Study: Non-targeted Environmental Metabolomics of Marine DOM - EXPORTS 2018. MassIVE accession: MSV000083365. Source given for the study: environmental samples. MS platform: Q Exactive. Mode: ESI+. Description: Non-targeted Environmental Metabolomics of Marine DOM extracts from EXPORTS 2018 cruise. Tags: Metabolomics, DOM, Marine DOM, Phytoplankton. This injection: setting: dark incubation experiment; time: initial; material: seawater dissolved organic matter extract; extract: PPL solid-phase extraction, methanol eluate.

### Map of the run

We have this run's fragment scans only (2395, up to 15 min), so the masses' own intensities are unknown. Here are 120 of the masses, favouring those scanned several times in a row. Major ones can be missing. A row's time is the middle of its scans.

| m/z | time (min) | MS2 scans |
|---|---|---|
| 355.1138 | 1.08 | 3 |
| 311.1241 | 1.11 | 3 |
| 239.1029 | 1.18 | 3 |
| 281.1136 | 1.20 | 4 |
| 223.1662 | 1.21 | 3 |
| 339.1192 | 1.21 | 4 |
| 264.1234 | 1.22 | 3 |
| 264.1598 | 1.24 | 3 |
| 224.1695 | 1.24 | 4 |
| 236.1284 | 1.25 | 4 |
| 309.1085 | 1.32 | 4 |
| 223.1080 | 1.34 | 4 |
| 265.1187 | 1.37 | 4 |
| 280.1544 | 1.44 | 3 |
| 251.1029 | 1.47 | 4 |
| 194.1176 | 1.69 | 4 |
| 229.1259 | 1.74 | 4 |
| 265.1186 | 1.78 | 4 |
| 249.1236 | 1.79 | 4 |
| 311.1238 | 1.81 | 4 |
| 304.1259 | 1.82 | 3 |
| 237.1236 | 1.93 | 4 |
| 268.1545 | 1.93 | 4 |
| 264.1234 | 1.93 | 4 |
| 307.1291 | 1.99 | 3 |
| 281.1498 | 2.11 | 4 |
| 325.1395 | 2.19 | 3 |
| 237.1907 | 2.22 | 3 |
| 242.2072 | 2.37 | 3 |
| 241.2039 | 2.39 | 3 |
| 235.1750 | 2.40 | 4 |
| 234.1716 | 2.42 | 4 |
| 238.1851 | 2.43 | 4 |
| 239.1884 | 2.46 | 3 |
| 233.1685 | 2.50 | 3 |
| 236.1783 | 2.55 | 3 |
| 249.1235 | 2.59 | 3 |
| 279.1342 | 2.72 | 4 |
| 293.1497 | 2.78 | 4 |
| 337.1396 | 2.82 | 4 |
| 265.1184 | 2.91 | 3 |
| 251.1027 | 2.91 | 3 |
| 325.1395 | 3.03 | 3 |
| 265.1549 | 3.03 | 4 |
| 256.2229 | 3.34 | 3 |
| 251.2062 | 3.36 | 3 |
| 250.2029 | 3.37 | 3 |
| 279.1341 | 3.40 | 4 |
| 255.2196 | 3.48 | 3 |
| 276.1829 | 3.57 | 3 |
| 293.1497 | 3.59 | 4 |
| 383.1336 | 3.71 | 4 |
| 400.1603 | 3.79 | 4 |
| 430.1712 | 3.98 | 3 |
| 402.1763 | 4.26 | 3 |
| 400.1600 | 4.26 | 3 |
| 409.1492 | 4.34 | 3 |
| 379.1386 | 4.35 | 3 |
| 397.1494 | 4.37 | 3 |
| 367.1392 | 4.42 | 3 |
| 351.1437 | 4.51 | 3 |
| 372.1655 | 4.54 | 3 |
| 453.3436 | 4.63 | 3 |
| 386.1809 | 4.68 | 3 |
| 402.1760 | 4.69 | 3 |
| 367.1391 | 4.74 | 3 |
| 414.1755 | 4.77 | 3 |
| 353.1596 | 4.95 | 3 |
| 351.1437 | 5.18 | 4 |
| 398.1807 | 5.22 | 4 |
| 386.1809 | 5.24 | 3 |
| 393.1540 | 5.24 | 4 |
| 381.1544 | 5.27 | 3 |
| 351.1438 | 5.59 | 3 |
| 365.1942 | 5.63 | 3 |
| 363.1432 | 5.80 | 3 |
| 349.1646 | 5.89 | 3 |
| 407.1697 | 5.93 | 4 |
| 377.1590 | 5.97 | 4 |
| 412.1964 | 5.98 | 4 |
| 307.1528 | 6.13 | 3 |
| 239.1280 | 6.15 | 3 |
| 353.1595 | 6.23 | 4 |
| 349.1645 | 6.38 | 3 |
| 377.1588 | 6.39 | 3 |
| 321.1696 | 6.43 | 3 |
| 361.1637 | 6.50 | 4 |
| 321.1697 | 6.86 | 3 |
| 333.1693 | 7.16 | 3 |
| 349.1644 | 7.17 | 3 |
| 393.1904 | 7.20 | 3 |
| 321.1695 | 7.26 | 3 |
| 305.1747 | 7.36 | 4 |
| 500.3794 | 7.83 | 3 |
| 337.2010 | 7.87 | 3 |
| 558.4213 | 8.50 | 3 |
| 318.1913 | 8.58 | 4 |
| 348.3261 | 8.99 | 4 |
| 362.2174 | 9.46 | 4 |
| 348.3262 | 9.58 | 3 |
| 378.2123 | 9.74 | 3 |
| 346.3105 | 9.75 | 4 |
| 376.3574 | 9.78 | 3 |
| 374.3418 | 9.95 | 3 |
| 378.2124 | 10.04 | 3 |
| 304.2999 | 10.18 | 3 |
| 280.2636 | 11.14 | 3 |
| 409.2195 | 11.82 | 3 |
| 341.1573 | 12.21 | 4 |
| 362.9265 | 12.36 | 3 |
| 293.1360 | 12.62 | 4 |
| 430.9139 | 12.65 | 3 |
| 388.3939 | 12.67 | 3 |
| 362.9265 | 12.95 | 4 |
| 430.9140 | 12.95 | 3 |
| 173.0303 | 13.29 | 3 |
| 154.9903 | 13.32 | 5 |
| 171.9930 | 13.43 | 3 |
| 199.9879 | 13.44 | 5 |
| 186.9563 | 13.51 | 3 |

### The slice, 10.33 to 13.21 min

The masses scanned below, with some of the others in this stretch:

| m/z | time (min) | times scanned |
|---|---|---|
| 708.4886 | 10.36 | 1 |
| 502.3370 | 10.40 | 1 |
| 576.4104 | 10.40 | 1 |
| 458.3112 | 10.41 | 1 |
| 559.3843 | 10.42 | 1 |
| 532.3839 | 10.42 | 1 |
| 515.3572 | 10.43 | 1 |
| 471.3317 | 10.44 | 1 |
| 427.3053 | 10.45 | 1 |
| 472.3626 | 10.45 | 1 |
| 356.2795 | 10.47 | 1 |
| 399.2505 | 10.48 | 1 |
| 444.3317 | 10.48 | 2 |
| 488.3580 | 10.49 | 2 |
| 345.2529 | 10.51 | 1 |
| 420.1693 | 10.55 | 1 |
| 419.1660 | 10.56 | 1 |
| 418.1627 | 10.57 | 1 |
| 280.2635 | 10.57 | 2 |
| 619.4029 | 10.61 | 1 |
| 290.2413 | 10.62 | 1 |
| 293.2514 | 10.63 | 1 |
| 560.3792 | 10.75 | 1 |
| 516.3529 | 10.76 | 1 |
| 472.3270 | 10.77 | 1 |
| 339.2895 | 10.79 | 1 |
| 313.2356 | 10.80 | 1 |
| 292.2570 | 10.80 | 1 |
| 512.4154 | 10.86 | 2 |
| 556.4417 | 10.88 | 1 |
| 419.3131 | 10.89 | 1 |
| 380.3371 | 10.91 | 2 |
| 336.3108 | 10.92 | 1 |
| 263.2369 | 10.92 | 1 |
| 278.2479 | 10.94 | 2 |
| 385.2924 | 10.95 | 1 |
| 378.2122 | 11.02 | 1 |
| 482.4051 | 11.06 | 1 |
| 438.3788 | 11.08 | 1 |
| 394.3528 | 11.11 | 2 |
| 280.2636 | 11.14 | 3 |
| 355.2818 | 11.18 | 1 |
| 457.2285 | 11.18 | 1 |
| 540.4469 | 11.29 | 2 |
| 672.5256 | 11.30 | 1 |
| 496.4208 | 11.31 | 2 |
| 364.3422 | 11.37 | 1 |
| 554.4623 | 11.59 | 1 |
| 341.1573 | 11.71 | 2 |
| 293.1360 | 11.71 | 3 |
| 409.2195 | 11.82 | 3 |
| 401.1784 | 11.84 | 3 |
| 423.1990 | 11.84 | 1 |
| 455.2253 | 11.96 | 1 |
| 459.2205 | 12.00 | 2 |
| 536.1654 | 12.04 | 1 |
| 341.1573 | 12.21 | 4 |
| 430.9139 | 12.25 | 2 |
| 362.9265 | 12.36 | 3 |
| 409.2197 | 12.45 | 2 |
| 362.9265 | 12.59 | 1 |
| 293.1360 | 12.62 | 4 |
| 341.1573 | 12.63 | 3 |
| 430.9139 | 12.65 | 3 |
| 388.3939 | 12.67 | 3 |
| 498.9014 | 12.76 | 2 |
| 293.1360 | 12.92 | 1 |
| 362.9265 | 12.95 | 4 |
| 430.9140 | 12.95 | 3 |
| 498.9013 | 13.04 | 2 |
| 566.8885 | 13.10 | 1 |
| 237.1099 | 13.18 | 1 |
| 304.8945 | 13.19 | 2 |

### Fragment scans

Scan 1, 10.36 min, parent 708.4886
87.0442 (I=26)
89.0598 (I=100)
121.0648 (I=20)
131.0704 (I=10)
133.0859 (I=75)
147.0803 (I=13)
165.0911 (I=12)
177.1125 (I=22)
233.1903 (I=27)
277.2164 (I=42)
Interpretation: [M+NH4]+ of C36H66O12; best candidate, uncertain: Octoxynol-11, CC(C)(C)CC(C)(C)c1ccc(OCCOCCOCCOCCOCCOCCOCCOCCOCCOCCOCCO)cc1.
Assigned peaks: m/z 87.0442 C4H7O2+ | m/z 89.0598 C4H9O2+ | m/z 121.0648 C8H9O+ | m/z 131.0704 C6H11O3+ | m/z 133.0859 C6H13O3+ | m/z 147.0803 C10H11O+ | m/z 165.0911 C10H13O2+ | m/z 177.1125 C8H17O4+ | m/z 233.1903 C16H25O+ | m/z 277.2164 C18H29O2+
Possible structures for C36H66O12 [M+NH4]+ (probability): Octoxynol-11, CC(C)(C)CC(C)(C)c1ccc(OCCOCCOCCOCCOCCOCCOCCOCCOCCOCCOCCO)cc1, p=0.58 | CCCCCCCCc1ccc(OCCOCCOCCOCCOCCOCCOCCOCCOCCOCCOCCO)cc1, p=0.08 | not listed, p=0.34

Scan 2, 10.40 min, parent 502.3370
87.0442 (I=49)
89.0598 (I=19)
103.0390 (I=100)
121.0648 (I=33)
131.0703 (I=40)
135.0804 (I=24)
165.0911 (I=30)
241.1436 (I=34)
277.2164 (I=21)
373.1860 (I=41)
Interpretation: [M+NH4]+ of C26H44O8; best candidate, uncertain: CC(C)(C)CC(C)(C)c1ccc(OCCOCCOCCOCCOCCOCC(=O)O)cc1.
Assigned peaks: m/z 87.0442 C4H7O2+ | m/z 89.0598 C4H9O2+ | m/z 103.0390 C4H7O3+ | m/z 121.0648 C8H9O+ | m/z 131.0703 C6H11O3+ | m/z 135.0804 C9H11O+ | m/z 165.0911 C10H13O2+ | m/z 241.1436 C13H21O4+ | m/z 277.2164 C18H29O2+ | m/z 373.1860 C18H29O8+ loss of C8H19N
Possible structures for C26H44O8 [M+NH4]+ (probability): CC(C)(C)CC(C)(C)c1ccc(OCCOCCOCCOCCOCCOCC(=O)O)cc1, p=0.59 | CCCCCCCCc1ccc(OCCOCCOCCOCCOCCOCC(=O)O)cc1, p=0.12 | CCCCCC(C)(C)c1ccc(OCCOCCOCCOCCOCCOCC(=O)O)cc1, p=0.03 | not listed, p=0.26

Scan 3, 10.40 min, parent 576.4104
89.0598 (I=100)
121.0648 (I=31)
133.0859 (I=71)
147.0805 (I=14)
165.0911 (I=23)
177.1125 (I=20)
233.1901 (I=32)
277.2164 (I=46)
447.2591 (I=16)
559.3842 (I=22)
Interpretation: [M+NH4]+ of C30H54O9; best candidate, uncertain: Anapoe-X-114, CC(C)(C)CC(C)(C)c1ccc(OCCOCCOCCOCCOCCOCCOCCOCCO)cc1.
Assigned peaks: m/z 89.0598 C4H9O2+ | m/z 121.0648 C8H9O+ | m/z 133.0859 C6H13O3+ | m/z 147.0805 C10H11O+ | m/z 165.0911 C10H13O2+ | m/z 177.1125 C8H17O4+ | m/z 233.1901 C16H25O+ | m/z 277.2164 C18H29O2+ | m/z 447.2591 C22H39O9+ loss of C8H19N | m/z 559.3842 C30H55O9+ loss of NH3
Possible structures for C30H54O9 [M+NH4]+ (probability): Anapoe-X-114, CC(C)(C)CC(C)(C)c1ccc(OCCOCCOCCOCCOCCOCCOCCOCCO)cc1, p=0.53 | CCCCCCCCc1ccc(OCCOCCOCCOCCOCCOCCOCCOCCO)cc1, p=0.11 | not listed, p=0.36

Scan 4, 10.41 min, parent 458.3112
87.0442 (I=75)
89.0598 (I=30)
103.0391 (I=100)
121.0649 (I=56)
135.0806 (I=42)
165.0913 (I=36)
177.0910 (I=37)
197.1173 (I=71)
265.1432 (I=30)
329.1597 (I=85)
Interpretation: Ion C24H44NO7+, likely [M+NH4]+ of C24H40O7; structure open.
Assigned peaks: m/z 87.0442 C4H7O2+ | m/z 103.0391 C4H7O3+ | m/z 121.0649 C8H9O+ | m/z 135.0806 C9H11O+ | m/z 165.0913 C10H13O2+ | m/z 177.0910 C11H13O2+ | m/z 197.1173 C11H17O3+ | m/z 329.1597 C16H25O7+ loss of C8H19N
Possible structures for C24H40O7 [M+NH4]+ (probability): CC(C)(C)CC(C)(C)c1ccc(OCCOCCOCCOCCOCC(=O)O)cc1 (in silico), p=0.12 | CCCCCC(C)(C)c1ccc(OCCOCCOCCOCCOCC(=O)O)cc1, p=0.10 | not listed, p=0.78

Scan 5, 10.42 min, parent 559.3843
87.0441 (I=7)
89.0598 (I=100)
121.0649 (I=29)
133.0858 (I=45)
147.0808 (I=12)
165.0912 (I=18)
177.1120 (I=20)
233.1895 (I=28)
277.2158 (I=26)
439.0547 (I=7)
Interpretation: Comes out with scan 3, and together they fit one molecule, C30H54O9, as [M+NH4]+ there and [M+H]+ here. [M+H]+ of C30H54O9; best candidate, uncertain: Anapoe-X-114, CC(C)(C)CC(C)(C)c1ccc(OCCOCCOCCOCCOCCOCCOCCOCCO)cc1. Likely class: Benzene and substituted derivatives.
Assigned peaks: m/z 87.0441 C4H7O2+ | m/z 89.0598 C4H9O2+ | m/z 121.0649 C8H9O+ | m/z 133.0858 C6H13O3+ | m/z 147.0808 C10H11O+ | m/z 165.0912 C10H13O2+ | m/z 177.1120 C8H17O4+ | m/z 233.1895 C16H25O+ | m/z 277.2158 C18H29O2+
Possible structures for C30H54O9 [M+H]+ (probability): Anapoe-X-114, CC(C)(C)CC(C)(C)c1ccc(OCCOCCOCCOCCOCCOCCOCCOCCO)cc1, p=0.67 | not listed, p=0.33

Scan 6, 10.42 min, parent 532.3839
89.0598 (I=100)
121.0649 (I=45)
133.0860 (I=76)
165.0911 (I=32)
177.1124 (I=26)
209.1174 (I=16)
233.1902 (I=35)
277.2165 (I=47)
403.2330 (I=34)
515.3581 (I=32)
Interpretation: [M+NH4]+ of C28H50O8, probably CC(C)(C)CC(C)(C)c1ccc(OCCOCCOCCOCCOCCOCCOCCO)cc1. Likely class: Benzene and substituted derivatives.
Assigned peaks: m/z 121.0649 C8H9O+ | m/z 165.0911 C10H13O2+ | m/z 209.1174 C12H17O3+ | m/z 233.1902 C16H25O+ (*CCOc1ccc(C(C)(C)CC(C)(C)C)cc1) | m/z 277.2165 C18H29O2+ (*CCOCCOc1ccc(C(C)(C)CC(C)(C)C)cc1) | m/z 403.2330 C20H35O8+ (*c1ccc(OCCOCCOCCOCCOCCOCCOCCO)cc1) | m/z 515.3581 C28H51O8+ loss of NH3
Possible structures for C28H50O8 [M+NH4]+ (probability): CC(C)(C)CC(C)(C)c1ccc(OCCOCCOCCOCCOCCOCCOCCO)cc1, p=0.74 | not listed, p=0.26

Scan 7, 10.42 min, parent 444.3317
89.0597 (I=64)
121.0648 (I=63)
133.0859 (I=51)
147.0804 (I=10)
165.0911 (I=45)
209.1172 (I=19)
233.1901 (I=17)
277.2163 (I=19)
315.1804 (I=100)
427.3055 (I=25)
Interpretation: [M+NH4]+ of C24H42O6, probably CC(C)(C)CC(C)(C)c1ccc(OCCOCCOCCOCCOCCO)cc1. Likely class: Benzene and substituted derivatives.
Assigned peaks: m/z 121.0648 C8H9O+ | m/z 147.0804 C10H11O+ | m/z 165.0911 C10H13O2+ | m/z 209.1172 C12H17O3+ | m/z 233.1901 C16H25O+ (*CCOc1ccc(C(C)(C)CC(C)(C)C)cc1) | m/z 315.1804 C16H27O6+ (*c1ccc(OCCOCCOCCOCCOCCO)cc1) | m/z 427.3055 C24H43O6+ loss of NH3
Possible structures for C24H42O6 [M+NH4]+ (probability): CC(C)(C)CC(C)(C)c1ccc(OCCOCCOCCOCCOCCO)cc1, p=0.77 | not listed, p=0.23

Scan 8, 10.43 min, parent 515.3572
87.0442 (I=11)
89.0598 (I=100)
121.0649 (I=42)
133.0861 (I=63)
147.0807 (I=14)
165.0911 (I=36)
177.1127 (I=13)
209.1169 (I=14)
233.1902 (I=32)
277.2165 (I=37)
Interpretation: Appears at about the same time as scan 6, and together they fit one molecule, C28H50O8, as [M+NH4]+ there and [M+H]+ here. [M+H]+ of C28H50O8; best candidate, uncertain: CC(C)(C)CC(C)(C)c1ccc(OCCOCCOCCOCCOCCOCCOCCO)cc1. Likely class: Benzene and substituted derivatives.
Assigned peaks: m/z 87.0442 C4H7O2+ | m/z 121.0649 C8H9O+ | m/z 147.0807 C10H11O+ | m/z 165.0911 C10H13O2+ | m/z 209.1169 C12H17O3+ | m/z 233.1902 C16H25O+ | m/z 277.2165 C18H29O2+
Possible structures for C28H50O8 [M+H]+ (probability): CC(C)(C)CC(C)(C)c1ccc(OCCOCCOCCOCCOCCOCCOCCO)cc1, p=0.70 | not listed, p=0.30

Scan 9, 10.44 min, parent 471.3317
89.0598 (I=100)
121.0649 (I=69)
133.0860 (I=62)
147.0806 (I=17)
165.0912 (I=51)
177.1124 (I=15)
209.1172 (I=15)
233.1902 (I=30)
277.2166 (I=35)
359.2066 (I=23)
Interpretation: [M+H]+ of C26H46O7, probably CC(C)(C)CC(C)(C)c1ccc(OCCOCCOCCOCCOCCOCCO)cc1. Likely class: Benzene and substituted derivatives.
Assigned peaks: m/z 121.0649 C8H9O+ | m/z 147.0806 C10H11O+ | m/z 165.0912 C10H13O2+ | m/z 209.1172 C12H17O3+ | m/z 233.1902 C16H25O+ (*CCOc1ccc(C(C)(C)CC(C)(C)C)cc1) | m/z 277.2166 C18H29O2+ (*CCOCCOc1ccc(C(C)(C)CC(C)(C)C)cc1) | m/z 359.2066 C18H31O7+ (*c1ccc(OCCOCCOCCOCCOCCOCCO)cc1)
Possible structures for C26H46O7 [M+H]+ (probability): CC(C)(C)CC(C)(C)c1ccc(OCCOCCOCCOCCOCCOCCO)cc1, p=0.71 | not listed, p=0.29

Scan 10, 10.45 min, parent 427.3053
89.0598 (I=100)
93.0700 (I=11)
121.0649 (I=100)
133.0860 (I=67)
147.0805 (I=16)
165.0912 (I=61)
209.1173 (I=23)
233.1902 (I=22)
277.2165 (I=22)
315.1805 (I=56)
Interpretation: Elutes with scan 7, and together they fit one molecule, C24H42O6, as [M+NH4]+ there and [M+H]+ here. [M+H]+ of C24H42O6, probably CC(C)(C)CC(C)(C)c1ccc(OCCOCCOCCOCCOCCO)cc1. Likely class: Benzene and substituted derivatives.
Assigned peaks: m/z 93.0700 C7H9+ | m/z 121.0649 C8H9O+ | m/z 147.0805 C10H11O+ | m/z 165.0912 C10H13O2+ | m/z 209.1173 C12H17O3+ | m/z 233.1902 C16H25O+ (*CCOc1ccc(C(C)(C)CC(C)(C)C)cc1) | m/z 277.2165 C18H29O2+ (*CCOCCOc1ccc(C(C)(C)CC(C)(C)C)cc1) | m/z 315.1805 C16H27O6+ (*c1ccc(OCCOCCOCCOCCOCCO)cc1)
Possible structures for C24H42O6 [M+H]+ (probability): CC(C)(C)CC(C)(C)c1ccc(OCCOCCOCCOCCOCCO)cc1, p=0.71 | not listed, p=0.29

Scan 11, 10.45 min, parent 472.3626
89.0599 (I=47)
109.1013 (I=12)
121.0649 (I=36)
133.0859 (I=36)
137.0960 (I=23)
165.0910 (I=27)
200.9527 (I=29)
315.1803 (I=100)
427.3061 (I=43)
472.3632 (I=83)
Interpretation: Ion C26H50NO6+, likely [M+NH4]+ of C26H46O6; structure open. Likely class: Benzene and substituted derivatives.
Assigned peaks: m/z 109.1013 C8H13+ | m/z 121.0649 C8H9O+ | m/z 137.0960 C9H13O+ | m/z 165.0910 C10H13O2+ | m/z 315.1803 C16H27O6+ loss of C10H23N | m/z 427.3061 C24H43O6+ loss of C2H7N | m/z 472.3632 C26H50NO6+ (precursor)
Possible structures for C26H46O6 [M+NH4]+ (probability): CCOCCOCCOCCOCCOCCOc1ccc(C(C)(C)CC(C)(C)C)cc1, p=0.11 | CCCCCCCC(C)(C)c1ccc(OCCOCCOCCOCCOCCO)cc1 (in silico), p=0.03 | not listed, p=0.86

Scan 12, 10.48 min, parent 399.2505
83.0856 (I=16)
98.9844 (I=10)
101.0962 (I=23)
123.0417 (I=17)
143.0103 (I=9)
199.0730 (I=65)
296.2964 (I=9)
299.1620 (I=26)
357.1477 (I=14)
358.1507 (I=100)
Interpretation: The ion is C18H40O7P+.

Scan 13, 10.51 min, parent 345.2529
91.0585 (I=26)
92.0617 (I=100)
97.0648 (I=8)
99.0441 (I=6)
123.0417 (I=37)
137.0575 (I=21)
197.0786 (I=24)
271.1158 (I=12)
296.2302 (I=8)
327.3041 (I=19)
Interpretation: Small ions: 99.0441 C5H7O2+, 97.0648 C6H9O+.

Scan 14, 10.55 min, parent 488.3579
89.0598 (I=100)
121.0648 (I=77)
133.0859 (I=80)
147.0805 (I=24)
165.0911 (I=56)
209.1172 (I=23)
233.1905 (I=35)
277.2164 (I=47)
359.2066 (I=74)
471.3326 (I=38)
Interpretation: Appears at about the same time as scan 9, and the two masses fit one molecule, C26H46O7, as [M+H]+ there and [M+NH4]+ here. [M+NH4]+ of C26H46O7; best candidate, uncertain: CC(C)(C)CC(C)(C)c1ccc(OCCOCCOCCOCCOCCOCCO)cc1. Likely class: Benzene and substituted derivatives.
Assigned peaks: m/z 121.0648 C8H9O+ | m/z 147.0805 C10H11O+ | m/z 165.0911 C10H13O2+ | m/z 209.1172 C12H17O3+ | m/z 233.1905 C16H25O+ | m/z 359.2066 C18H31O7+ loss of C8H19N | m/z 471.3326 C26H47O7+ loss of NH3
Possible structures for C26H46O7 [M+NH4]+ (probability): CC(C)(C)CC(C)(C)c1ccc(OCCOCCOCCOCCOCCOCCO)cc1, p=0.51 | not listed, p=0.49

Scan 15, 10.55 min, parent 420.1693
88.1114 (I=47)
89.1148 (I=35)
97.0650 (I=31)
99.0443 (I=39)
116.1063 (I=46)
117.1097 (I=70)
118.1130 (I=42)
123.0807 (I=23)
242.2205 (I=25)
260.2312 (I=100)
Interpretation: Small ions: 99.0443 C5H7O2+, 97.0650 C6H9O+.

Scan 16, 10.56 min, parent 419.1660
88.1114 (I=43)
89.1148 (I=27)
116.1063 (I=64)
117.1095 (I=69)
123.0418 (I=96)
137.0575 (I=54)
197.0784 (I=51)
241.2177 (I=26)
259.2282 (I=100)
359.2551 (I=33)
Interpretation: No annotation.

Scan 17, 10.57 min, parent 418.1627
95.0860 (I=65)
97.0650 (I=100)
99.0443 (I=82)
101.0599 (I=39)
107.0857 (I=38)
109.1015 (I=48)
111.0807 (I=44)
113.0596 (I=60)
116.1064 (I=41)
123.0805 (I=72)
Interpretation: Candidate ion formulas, none certain: C23H25NNaO5+, score 0.15. Small ions: 113.0596 C6H9O2+, 111.0807 C7H11O+, 109.1015 C8H13+, 107.0857 C8H11+, 101.0599 C5H9O2+, 99.0443 C5H7O2+, 97.0650 C6H9O+, 95.0860 C7H11+.

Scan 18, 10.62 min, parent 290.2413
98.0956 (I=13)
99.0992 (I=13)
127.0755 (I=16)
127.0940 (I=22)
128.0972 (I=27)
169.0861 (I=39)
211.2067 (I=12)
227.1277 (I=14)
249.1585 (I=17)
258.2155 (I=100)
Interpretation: Mass differences fit CH4O to 258.2155.

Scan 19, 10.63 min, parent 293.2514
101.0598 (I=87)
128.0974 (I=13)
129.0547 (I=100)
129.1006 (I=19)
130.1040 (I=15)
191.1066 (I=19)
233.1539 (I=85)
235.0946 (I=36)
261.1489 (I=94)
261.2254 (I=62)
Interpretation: Mass differences fit CH4O to 261.2254.

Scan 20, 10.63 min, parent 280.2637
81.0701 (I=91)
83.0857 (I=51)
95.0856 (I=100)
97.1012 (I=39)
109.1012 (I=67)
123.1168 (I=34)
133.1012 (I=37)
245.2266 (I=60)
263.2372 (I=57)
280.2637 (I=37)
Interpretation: The ion is C18H34NO+. Likely class: Fatty Acyls.
Assigned peaks: m/z 81.0701 C6H9+ loss of C12H25NO | m/z 83.0857 C6H11+ loss of C12H23NO | m/z 95.0856 C7H11+ loss of C11H23NO | m/z 97.1012 C7H13+ loss of C11H21NO | m/z 109.1012 C8H13+ loss of C10H21NO | m/z 123.1168 C9H15+ loss of C9H19NO | m/z 133.1012 C10H13+ | m/z 245.2266 C18H29+ loss of H2O + NH3 | m/z 263.2372 C18H31O+ loss of NH3 | m/z 280.2637 C18H34NO+ (precursor)

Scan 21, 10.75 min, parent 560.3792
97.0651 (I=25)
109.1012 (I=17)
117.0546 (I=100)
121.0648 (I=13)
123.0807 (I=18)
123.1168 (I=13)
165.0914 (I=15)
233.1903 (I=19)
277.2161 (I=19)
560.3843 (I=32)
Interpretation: Ion C29H54NO9+, likely [M+NH4]+ of C29H50O9; structure open. Likely class: Benzene and substituted derivatives. A better scan would help confirm this.
Assigned peaks: m/z 97.0651 C6H9O+ | m/z 109.1012 C8H13+ | m/z 117.0546 C5H9O3+ | m/z 121.0648 C8H9O+ | m/z 123.1168 C9H15+ | m/z 165.0914 C10H13O2+ | m/z 233.1903 C16H25O+ | m/z 277.2161 C18H29O2+ | m/z 560.3843 C29H54NO9+ (precursor)
Possible structures for C29H50O9 [M+NH4]+ (probability): COC(=O)COCCOCCOCCOCCOCCOCCOc1ccc(C(C)(C)CC(C)(C)C)cc1 (in silico), p=0.18 | CCCCCCCCc1ccc(OCCOCCOCCOCCOCCOCCOCC(=O)OC)cc1, p=0.03 | not listed, p=0.79

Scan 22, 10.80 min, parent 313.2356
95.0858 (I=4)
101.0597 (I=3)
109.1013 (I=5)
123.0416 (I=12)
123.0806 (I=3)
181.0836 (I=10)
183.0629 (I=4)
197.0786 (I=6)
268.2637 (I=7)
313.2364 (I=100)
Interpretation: Small ions: 109.1013 C8H13+, 101.0597 C5H9O2+, 95.0858 C7H11+.

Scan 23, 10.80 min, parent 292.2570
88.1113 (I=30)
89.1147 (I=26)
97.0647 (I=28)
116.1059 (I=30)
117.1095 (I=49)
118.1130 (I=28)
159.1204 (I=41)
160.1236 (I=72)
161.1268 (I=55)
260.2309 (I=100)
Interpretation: Mass differences fit CH4O to 260.2309.

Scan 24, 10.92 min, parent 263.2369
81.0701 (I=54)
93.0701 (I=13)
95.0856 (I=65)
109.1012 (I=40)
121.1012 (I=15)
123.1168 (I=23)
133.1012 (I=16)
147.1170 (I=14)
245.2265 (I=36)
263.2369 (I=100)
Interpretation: The ion is C18H31O+. Likely class: Fatty Acyls.
Assigned peaks: m/z 81.0701 C6H9+ loss of C12H22O | m/z 93.0701 C7H9+ loss of C11H22O | m/z 95.0856 C7H11+ loss of C11H20O | m/z 109.1012 C8H13+ loss of C10H18O | m/z 121.1012 C9H13+ loss of C9H18O | m/z 123.1168 C9H15+ loss of C9H16O | m/z 133.1012 C10H13+ loss of C8H18O | m/z 147.1170 C11H15+ loss of C7H16O | m/z 245.2265 C18H29+ loss of H2O | m/z 263.2369 C18H31O+ (precursor)

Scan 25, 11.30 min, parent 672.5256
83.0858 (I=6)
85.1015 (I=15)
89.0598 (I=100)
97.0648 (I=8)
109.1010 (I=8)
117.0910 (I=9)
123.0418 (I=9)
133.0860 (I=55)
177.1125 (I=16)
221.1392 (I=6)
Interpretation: [M+NH4]+ of C34H70O11; a weak lead is CCCCCCCCCCCCCCOCCOCCOCCOCCOCCOCCOCCOCCOCCOCCO or something close to it. Likely class: Organooxygen compounds.
Assigned peaks: m/z 83.0858 C6H11+ | m/z 85.1015 C6H13+ | m/z 89.0598 C4H9O2+ | m/z 97.0648 C6H9O+ | m/z 109.1010 C8H13+ | m/z 117.0910 C6H13O2+ | m/z 133.0860 C6H13O3+ | m/z 177.1125 C8H17O4+ | m/z 221.1392 C10H21O5+

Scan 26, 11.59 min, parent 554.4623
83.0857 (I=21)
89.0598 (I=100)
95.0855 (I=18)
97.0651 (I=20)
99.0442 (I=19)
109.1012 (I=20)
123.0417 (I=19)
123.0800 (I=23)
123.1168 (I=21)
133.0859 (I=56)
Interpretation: Ion C29H64NO8+, likely [M+NH4]+ of C29H60O8; structure open. Likely class: Organooxygen compounds. A better scan would help confirm this.
Assigned peaks: m/z 83.0857 C6H11+ | m/z 95.0855 C7H11+ | m/z 97.0651 C6H9O+ | m/z 99.0442 C5H7O2+ | m/z 109.1012 C8H13+ | m/z 123.1168 C9H15+
Possible structures for C29H60O8 [M+NH4]+ (probability): CCCCCCCCCCCCCCCOCCOCCOCCOCCOCCOCCOCCO, p=0.39 | not listed, p=0.61

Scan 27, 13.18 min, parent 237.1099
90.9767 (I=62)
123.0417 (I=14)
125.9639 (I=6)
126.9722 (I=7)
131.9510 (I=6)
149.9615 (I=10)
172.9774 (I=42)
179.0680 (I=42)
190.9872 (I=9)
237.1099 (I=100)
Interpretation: Ion formula probably C11H18NaO4+. Possibly formed in the source.

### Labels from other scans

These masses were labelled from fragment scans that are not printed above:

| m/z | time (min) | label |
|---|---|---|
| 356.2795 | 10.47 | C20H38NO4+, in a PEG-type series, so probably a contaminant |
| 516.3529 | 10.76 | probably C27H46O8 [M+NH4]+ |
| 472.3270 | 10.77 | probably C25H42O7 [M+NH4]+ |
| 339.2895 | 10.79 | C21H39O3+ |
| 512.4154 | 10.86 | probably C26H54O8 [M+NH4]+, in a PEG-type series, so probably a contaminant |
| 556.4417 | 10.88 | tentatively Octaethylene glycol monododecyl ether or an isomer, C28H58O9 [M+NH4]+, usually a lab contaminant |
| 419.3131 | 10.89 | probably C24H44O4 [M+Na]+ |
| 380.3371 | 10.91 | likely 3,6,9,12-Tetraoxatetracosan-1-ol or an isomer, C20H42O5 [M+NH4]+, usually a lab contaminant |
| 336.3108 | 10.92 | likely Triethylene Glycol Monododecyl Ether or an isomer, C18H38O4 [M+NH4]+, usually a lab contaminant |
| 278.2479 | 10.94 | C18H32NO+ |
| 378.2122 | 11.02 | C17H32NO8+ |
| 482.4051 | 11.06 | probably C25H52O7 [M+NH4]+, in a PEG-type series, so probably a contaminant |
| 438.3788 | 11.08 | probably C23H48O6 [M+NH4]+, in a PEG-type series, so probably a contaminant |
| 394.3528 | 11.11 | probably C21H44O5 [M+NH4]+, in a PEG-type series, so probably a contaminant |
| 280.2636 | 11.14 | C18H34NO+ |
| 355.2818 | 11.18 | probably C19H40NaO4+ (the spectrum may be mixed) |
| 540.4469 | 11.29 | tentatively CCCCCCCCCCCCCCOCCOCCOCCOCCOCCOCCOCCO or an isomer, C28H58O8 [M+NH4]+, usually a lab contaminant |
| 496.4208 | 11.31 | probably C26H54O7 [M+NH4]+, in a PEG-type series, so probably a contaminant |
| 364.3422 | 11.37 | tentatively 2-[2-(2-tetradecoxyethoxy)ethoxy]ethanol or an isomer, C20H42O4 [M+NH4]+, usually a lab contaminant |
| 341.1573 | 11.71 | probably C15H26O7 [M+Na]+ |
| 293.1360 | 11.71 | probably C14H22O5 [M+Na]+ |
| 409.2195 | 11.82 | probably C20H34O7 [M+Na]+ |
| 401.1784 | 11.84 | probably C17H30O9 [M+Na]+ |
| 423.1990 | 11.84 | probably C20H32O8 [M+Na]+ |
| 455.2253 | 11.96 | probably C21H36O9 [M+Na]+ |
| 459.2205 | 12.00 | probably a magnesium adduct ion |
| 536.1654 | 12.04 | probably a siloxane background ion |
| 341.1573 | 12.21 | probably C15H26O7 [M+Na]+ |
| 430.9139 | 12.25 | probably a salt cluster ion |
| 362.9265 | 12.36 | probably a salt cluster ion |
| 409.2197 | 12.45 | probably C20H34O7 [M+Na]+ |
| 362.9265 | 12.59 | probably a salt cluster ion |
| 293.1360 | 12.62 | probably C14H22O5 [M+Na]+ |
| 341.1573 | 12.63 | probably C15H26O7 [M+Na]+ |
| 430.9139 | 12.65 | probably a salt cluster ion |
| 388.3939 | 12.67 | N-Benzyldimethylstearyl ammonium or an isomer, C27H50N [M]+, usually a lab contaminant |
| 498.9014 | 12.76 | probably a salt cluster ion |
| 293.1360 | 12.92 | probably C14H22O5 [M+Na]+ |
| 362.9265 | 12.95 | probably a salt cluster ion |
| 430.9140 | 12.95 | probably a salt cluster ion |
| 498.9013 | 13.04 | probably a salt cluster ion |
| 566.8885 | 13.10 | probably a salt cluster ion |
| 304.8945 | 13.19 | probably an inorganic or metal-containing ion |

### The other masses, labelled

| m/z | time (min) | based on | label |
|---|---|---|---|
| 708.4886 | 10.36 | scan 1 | tentatively Octoxynol-11, C36H66O12 [M+NH4]+, usually a lab contaminant |
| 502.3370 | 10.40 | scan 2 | tentatively CC(C)(C)CC(C)(C)c1ccc(OCCOCCOCCOCCOCCOCC(=O)O)cc1, C26H44O8 [M+NH4]+, usually a lab contaminant |
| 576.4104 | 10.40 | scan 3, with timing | probably [M+NH4]+ of the molecule that gives 559.3843 (tentatively Anapoe-X-114), usually a lab contaminant |
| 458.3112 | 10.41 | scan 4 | probably C24H40O7 [M+NH4]+ |
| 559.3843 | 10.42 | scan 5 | tentatively Anapoe-X-114, C30H54O9 [M+H]+, usually a lab contaminant |
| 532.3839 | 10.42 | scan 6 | likely CC(C)(C)CC(C)(C)c1ccc(OCCOCCOCCOCCOCCOCCOCCO)cc1, C28H50O8 [M+NH4]+, usually a lab contaminant |
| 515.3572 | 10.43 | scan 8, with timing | probably [M+H]+ of the molecule that gives 532.3839 (C28H50O8), usually a lab contaminant |
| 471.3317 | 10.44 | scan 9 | likely CC(C)(C)CC(C)(C)c1ccc(OCCOCCOCCOCCOCCOCCO)cc1, C26H46O7 [M+H]+, usually a lab contaminant |
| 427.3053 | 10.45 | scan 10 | likely CC(C)(C)CC(C)(C)c1ccc(OCCOCCOCCOCCOCCO)cc1, C24H42O6 [M+H]+, usually a lab contaminant |
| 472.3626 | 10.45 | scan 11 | probably C26H46O6 [M+NH4]+ |
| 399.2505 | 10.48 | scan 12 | probably C18H40O7P+ |
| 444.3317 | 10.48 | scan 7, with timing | probably [M+NH4]+ of the molecule that gives 427.3053 (likely CC(C)(C)CC(C)(C)c1ccc(OCCOCCOCCOCCOCCO)cc1), usually a lab contaminant |
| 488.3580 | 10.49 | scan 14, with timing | probably [M+NH4]+ of the molecule that gives 471.3317 (C26H46O7), usually a lab contaminant |
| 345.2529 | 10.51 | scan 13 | unknown |
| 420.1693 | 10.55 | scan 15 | unknown |
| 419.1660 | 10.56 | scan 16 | unknown |
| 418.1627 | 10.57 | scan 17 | unknown |
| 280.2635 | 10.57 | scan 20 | C18H34NO+ |
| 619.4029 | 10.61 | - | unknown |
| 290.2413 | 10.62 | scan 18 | unknown |
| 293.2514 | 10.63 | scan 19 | unknown |
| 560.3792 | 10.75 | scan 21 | probably C29H50O9 [M+NH4]+ |
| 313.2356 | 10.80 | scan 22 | unknown |
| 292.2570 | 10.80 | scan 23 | unknown |
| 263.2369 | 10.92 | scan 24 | C18H31O+ |
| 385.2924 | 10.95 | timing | probably [M+Na]+ of the molecule that gives 380.3371 (likely 3,6,9,12-Tetraoxatetracosan-1-ol or an isomer), usually a lab contaminant |
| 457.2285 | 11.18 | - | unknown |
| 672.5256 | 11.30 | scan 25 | tentatively CCCCCCCCCCCCCCOCCOCCOCCOCCOCCOCCOCCOCCOCCOCCO or an isomer, C34H70O11 [M+NH4]+, usually a lab contaminant |
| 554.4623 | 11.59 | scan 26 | probably C29H60O8 [M+NH4]+ |
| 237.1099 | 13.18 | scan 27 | tentatively C11H18NaO4+ |

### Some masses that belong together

- At 10.42 min, 2 masses probably come from one molecule, tentatively Anapoe-X-114 (C30H54O9), usually a lab contaminant: 559.3843 [M+H]+ and 576.4104 [M+NH4]+.
- At 10.42 min, 2 masses probably come from one molecule, likely CC(C)(C)CC(C)(C)c1ccc(OCCOCCOCCOCCOCCOCCOCCO)cc1 (C28H50O8), usually a lab contaminant: 532.3839 [M+NH4]+ and 515.3572 [M+H]+.
- At 10.44 min, 2 masses probably come from one molecule, likely CC(C)(C)CC(C)(C)c1ccc(OCCOCCOCCOCCOCCOCCO)cc1 (C26H46O7), usually a lab contaminant: 471.3317 [M+H]+ and 488.3580 [M+NH4]+.
- At 10.45 min, 2 masses probably come from one molecule, likely CC(C)(C)CC(C)(C)c1ccc(OCCOCCOCCOCCOCCO)cc1 (C24H42O6), usually a lab contaminant: 427.3053 [M+H]+ and 444.3317 [M+NH4]+.
- At 10.91 min, 2 masses probably come from one molecule, likely 3,6,9,12-Tetraoxatetracosan-1-ol or an isomer (C20H42O5), usually a lab contaminant: 380.3371 [M+NH4]+ and 385.2924 [M+Na]+.